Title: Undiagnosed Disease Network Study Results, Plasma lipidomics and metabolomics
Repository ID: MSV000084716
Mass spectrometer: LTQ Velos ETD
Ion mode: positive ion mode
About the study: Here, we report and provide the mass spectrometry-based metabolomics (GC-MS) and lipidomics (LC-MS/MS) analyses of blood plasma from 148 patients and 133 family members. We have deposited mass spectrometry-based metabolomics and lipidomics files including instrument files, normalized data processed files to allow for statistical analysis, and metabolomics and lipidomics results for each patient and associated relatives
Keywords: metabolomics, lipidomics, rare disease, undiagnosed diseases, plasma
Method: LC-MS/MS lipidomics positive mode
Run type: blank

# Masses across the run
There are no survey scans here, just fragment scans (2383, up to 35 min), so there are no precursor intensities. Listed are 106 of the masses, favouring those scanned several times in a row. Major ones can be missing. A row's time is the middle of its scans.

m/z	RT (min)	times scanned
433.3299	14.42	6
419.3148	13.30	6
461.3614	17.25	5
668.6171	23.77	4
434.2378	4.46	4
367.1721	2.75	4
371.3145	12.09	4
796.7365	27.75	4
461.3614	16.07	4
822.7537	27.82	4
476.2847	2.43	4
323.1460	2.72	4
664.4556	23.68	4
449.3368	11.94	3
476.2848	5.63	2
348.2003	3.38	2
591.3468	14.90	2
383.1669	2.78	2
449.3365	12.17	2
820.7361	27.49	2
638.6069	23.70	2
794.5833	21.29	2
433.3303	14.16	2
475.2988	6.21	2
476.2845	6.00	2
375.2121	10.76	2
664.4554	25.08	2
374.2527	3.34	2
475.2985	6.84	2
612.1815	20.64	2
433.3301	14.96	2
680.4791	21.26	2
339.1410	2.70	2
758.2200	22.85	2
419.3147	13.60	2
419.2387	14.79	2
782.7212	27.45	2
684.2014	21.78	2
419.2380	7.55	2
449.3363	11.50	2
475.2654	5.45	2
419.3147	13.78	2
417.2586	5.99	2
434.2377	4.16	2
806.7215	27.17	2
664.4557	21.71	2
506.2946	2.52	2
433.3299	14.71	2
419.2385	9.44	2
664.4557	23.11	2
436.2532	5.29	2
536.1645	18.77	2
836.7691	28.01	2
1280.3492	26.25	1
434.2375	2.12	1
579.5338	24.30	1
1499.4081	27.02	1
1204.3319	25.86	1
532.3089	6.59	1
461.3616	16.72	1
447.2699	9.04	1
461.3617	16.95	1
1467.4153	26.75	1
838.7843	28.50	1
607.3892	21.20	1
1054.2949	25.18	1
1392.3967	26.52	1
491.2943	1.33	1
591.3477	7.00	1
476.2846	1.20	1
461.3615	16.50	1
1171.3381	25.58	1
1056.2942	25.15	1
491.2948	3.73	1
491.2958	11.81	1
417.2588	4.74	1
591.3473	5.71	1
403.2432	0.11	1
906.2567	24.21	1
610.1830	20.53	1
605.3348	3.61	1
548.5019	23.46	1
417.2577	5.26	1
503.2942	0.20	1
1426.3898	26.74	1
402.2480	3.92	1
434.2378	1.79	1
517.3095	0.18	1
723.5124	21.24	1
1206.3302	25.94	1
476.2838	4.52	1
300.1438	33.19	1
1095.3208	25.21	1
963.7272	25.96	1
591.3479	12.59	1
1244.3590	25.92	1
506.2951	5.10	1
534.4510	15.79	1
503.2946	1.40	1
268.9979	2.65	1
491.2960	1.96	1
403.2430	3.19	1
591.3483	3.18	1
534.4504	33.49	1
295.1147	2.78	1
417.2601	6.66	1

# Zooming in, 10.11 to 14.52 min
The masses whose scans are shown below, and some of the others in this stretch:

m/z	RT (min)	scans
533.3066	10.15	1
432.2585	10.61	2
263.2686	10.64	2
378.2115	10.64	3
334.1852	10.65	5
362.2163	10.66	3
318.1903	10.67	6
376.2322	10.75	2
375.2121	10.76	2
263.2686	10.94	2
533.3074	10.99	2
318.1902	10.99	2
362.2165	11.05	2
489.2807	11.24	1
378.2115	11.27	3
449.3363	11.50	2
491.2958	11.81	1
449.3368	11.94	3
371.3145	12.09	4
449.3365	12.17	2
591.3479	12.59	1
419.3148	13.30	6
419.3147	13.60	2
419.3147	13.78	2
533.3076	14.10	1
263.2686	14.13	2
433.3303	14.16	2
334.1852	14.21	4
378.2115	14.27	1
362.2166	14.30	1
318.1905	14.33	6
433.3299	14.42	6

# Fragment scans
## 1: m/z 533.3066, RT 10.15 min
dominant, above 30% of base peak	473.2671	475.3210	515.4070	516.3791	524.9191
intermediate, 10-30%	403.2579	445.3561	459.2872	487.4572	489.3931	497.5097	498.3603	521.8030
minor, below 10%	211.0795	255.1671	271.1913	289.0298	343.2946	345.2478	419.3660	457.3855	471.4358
Ion formula probably C28H46NaO8+. This scan alone may not settle the call. Much of the strong signal is not assigned to this ion.

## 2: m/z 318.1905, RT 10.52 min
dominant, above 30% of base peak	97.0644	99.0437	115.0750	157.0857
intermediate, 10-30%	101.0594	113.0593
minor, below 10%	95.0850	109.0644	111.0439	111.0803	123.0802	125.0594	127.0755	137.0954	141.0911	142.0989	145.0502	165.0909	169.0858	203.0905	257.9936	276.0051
C15H28NO6+; most likely C15H24O6 as [M+NH4]+. No structure assigned.
Assigned peaks:
95.0850 C7H11+
97.0644 C6H9O+
99.0437 C5H7O2+
101.0594 C5H9O2+
109.0644 C7H9O+
111.0439 C6H7O2+
111.0803 C7H11O+
113.0593 C6H9O2+
115.0750 C6H11O2+
123.0802 C8H11O+
125.0594 C7H9O2+
127.0755 C7H11O2+
137.0954 C9H13O+
141.0911 C8H13O2+
145.0502 C6H9O4+
157.0857 C8H13O3+
169.0858 C9H13O3+
Ranked candidates for C15H24O6 [M+NH4]+:
CC=COC1C(C2COC(C)(C)O2)OC2OC(C)(C)OC21: 0.11
something else: 0.89

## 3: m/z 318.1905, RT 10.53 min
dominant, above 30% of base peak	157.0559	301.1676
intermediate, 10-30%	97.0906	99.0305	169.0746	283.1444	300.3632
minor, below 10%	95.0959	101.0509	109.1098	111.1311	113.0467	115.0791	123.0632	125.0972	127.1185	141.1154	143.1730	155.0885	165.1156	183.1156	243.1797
Ion formula probably C15H28NO6+. This scan alone may not settle the call.

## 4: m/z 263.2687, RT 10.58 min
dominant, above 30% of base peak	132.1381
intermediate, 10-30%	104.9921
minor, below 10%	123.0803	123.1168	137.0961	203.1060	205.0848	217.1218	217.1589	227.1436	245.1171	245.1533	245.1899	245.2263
Ion formula probably C14H35N2O2+.
Assigned peaks:
132.1381 C7H18NO+

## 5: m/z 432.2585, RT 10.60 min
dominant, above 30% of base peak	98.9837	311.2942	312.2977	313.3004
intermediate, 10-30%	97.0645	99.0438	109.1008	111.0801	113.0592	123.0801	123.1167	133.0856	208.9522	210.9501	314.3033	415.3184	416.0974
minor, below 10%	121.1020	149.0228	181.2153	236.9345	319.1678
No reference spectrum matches. Formula: undetermined. Low-mass fragments fit 133.0856 C6H13O3+, 123.1167 C9H15+, 123.0801 C8H11O+, 113.0592 C6H9O2+, 111.0801 C7H11O+, 109.1008 C8H13+, 99.0438 C5H7O2+, 97.0645 C6H9O+. Often a marker: 133.0856 (polyethylene glycol unit); isomers are possible.

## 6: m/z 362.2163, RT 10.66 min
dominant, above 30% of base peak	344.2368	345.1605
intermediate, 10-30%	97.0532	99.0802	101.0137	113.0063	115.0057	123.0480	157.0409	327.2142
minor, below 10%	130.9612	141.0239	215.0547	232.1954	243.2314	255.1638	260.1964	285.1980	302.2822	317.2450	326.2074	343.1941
The ion is C17H32NO7+. This scan alone may not settle the call. Much of the strong signal is not assigned to this ion.

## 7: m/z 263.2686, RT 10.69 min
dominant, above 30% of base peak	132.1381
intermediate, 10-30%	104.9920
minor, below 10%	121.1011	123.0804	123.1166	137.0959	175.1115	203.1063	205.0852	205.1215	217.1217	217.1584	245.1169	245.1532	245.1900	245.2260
Ion formula probably C14H35N2O2+.
Assigned peaks:
132.1381 C7H18NO+

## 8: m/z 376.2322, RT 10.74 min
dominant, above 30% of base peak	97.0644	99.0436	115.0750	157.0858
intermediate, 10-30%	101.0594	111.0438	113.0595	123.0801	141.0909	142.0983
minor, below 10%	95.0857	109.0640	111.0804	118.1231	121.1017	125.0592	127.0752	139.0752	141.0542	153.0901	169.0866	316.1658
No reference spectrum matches. Formula candidates: C18H34NO7+, score 0.85. Assuming C18H34NO7+: fragment formulas: 157.0858 C8H13O3+, 153.0901 C9H13O2+, 141.0909 C8H13O2+, 141.0542 C7H9O3+, 139.0752 C8H11O2+, 127.0752 C7H11O2+, 125.0592 C7H9O2+, 123.0801 C8H11O+, 121.1017 C9H13+, 115.0750 C6H11O2+, 113.0595 C6H9O2+, 111.0804 C7H11O+, 111.0438 C6H7O2+, 109.0640 C7H9O+, 101.0594 C5H9O2+, 99.0436 C5H7O2+, 97.0644 C6H9O+, 95.0857 C7H11+.

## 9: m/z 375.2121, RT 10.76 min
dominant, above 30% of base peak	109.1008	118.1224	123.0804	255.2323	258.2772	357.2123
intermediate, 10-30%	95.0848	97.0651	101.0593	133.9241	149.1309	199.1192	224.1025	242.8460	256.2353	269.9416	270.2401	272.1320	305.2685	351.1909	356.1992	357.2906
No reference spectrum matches. Formula candidates: C17H31N2O7+, score 0.16. Low-mass fragments fit 123.0804 C8H11O+, 118.1224 C6H16NO+, 109.1008 C8H13+, 101.0593 C5H9O2+, 97.0651 C6H9O+, 95.0848 C7H11+.

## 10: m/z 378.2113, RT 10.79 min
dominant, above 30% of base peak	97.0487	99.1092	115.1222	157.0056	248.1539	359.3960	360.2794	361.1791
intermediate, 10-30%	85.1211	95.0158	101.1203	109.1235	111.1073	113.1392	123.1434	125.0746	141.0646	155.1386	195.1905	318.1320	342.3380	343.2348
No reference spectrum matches. Formula: undetermined. Low-mass fragments fit 115.1222 C6H15N2+.

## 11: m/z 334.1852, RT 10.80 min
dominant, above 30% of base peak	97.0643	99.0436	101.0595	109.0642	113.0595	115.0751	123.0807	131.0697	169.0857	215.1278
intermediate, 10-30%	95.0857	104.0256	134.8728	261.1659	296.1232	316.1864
Ion formula probably C15H28NO7+. The call may need more than this one scan.
Assigned peaks:
95.0857 C7H11+
97.0643 C6H9O+
99.0436 C5H7O2+
101.0595 C5H9O2+
104.0256 C7H4O+•
109.0642 C7H9O+
113.0595 C6H9O2+
115.0751 C6H11O2+
123.0807 C8H11O+
131.0697 C6H11O3+
169.0857 C9H13O3+
215.1278 C11H19O4+

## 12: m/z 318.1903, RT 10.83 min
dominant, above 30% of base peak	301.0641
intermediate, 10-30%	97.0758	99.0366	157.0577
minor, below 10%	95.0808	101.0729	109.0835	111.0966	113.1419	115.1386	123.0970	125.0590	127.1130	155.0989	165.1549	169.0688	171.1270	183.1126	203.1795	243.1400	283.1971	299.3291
The ion is C15H28NO6+. This scan alone may not settle the call. Much of the strong signal is not assigned to this ion.

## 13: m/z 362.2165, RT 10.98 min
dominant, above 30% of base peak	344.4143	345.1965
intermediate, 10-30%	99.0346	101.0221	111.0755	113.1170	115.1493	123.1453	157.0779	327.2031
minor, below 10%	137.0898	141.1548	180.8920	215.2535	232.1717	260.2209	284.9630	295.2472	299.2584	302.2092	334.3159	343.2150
The ion is C17H32NO7+. This scan alone may not settle the call. Much of the strong signal is not assigned to this ion.

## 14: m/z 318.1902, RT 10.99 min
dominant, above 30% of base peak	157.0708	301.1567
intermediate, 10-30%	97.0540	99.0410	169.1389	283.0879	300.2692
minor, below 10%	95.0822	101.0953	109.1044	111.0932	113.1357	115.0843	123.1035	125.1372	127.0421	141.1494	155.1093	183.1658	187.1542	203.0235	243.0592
The ion is C15H28NO6+. This scan alone may not settle the call. Much of the strong signal is not assigned to this ion.

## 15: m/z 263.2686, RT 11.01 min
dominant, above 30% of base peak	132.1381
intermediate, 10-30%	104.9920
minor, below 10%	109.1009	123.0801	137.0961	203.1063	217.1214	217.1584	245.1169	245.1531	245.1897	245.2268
Ion formula probably C14H35N2O2+.
Assigned peaks:
132.1381 C7H18NO+

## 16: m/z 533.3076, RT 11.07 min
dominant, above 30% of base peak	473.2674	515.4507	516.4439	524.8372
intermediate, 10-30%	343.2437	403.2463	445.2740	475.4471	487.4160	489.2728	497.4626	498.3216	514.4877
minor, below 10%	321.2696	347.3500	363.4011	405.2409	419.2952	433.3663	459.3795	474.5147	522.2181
Ion formula probably C28H46NaO8+. This scan alone may not settle the call. Much of the strong signal is not assigned to this ion.

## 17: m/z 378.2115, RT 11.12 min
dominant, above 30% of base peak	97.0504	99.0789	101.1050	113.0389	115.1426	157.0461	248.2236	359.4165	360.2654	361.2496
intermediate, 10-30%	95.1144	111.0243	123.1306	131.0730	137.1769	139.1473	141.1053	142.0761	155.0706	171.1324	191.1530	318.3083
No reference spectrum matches. Formula: undetermined. Low-mass fragments fit 139.1473 C10H19+, 113.0389 C9H5+, 97.0504 C3H5N4+.

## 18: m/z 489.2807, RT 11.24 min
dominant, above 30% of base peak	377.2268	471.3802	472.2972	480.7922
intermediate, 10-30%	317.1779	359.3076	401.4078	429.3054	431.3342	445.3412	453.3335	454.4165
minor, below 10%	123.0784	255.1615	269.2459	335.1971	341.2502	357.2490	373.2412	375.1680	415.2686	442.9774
Ion formula probably C26H42NaO7+. This scan alone may not settle the call.

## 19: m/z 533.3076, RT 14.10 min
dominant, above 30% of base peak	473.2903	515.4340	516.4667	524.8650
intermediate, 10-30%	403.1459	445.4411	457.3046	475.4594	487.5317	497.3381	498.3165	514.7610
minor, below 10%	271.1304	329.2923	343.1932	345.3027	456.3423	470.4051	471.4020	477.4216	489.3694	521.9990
Ion formula probably C28H46NaO8+. Much of the strong signal is not assigned to this ion.

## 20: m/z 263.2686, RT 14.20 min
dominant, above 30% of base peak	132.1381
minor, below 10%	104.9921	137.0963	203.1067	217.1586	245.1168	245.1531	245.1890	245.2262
Ion formula probably C14H35N2O2+.
Assigned peaks:
132.1381 C7H18NO+

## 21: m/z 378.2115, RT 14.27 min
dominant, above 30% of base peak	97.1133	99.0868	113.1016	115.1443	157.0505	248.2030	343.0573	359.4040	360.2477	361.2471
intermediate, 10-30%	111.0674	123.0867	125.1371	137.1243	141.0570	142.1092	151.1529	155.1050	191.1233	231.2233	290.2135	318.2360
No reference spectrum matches. Formula: undetermined. Low-mass fragments fit 157.0505 C8H5N4+.

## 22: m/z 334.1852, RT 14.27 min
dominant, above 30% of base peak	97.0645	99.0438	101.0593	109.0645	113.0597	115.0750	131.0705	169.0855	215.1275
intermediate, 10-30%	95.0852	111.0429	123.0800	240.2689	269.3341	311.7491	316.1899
Ion formula probably C15H28NO7+. The call may need more than this one scan.
Assigned peaks:
95.0852 C7H11+
97.0645 C6H9O+
99.0438 C5H7O2+
101.0593 C5H9O2+
109.0645 C7H9O+
111.0429 C6H7O2+
113.0597 C6H9O2+
115.0750 C6H11O2+
123.0800 C8H11O+
131.0705 C6H11O3+
169.0855 C9H13O3+
215.1275 C11H19O4+

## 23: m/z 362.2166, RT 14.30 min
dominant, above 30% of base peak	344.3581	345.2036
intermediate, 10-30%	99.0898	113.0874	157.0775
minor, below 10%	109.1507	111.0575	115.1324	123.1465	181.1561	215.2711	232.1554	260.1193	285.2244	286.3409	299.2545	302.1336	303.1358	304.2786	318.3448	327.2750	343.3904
The ion is C17H32NO7+. This scan alone may not settle the call.

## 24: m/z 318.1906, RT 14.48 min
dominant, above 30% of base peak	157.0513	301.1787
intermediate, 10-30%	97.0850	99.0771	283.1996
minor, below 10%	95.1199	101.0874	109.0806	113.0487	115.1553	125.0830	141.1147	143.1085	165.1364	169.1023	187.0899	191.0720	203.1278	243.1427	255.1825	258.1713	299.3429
Ion formula probably C15H28NO6+. This scan alone may not settle the call. Much of the strong signal is not assigned to this ion.

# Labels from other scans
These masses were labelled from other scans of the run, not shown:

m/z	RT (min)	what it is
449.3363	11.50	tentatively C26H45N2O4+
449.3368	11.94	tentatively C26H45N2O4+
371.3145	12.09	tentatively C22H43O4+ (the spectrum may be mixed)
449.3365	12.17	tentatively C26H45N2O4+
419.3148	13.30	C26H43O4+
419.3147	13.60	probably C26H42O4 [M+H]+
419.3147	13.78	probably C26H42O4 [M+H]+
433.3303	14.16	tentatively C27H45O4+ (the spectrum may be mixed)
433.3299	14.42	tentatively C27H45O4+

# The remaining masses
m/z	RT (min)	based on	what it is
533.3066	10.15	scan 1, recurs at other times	tentatively C28H46NaO8+ (the spectrum may be mixed) (perhaps background, or a peak's tail)
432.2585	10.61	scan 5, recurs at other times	unlabelled (perhaps background, or a peak's tail)
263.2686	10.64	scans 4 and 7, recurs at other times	tentatively C14H35N2O2+ (perhaps background, or a peak's tail)
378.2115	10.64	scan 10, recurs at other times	unlabelled (perhaps background, or a peak's tail)
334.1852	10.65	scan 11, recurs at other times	tentatively C15H28NO7+ (perhaps background, or a peak's tail)
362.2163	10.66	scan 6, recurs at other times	probably C17H32NO7+ (the spectrum may be mixed) (perhaps background, or a peak's tail)
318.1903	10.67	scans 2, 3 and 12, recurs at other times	probably C15H24O6 [M+NH4]+ (perhaps background, or a peak's tail)
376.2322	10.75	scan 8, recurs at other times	unlabelled (perhaps background, or a peak's tail)
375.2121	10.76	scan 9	unlabelled
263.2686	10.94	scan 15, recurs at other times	tentatively C14H35N2O2+ (perhaps background, or a peak's tail)
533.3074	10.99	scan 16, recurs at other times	tentatively C28H46NaO8+ (the spectrum may be mixed) (perhaps background, or a peak's tail)
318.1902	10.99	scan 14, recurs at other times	probably C15H28NO6+ (the spectrum may be mixed) (perhaps background, or a peak's tail)
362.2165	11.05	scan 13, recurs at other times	probably C17H32NO7+ (the spectrum may be mixed) (perhaps background, or a peak's tail)
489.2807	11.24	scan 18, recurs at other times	tentatively C26H42NaO7+ (perhaps background, or a peak's tail)
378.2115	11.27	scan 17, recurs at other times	unlabelled (perhaps background, or a peak's tail)
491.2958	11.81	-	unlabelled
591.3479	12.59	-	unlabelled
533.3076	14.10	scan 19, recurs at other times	tentatively C28H46NaO8+ (the spectrum may be mixed) (perhaps background, or a peak's tail)
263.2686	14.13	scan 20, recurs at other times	tentatively C14H35N2O2+ (perhaps background, or a peak's tail)
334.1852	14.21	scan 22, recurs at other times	tentatively C15H28NO7+ (perhaps background, or a peak's tail)
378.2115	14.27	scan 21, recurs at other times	unlabelled (perhaps background, or a peak's tail)
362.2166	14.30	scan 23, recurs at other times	probably C17H32NO7+ (perhaps background, or a peak's tail)
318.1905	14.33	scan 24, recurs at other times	tentatively C15H28NO6+ (the spectrum may be mixed) (perhaps background, or a peak's tail)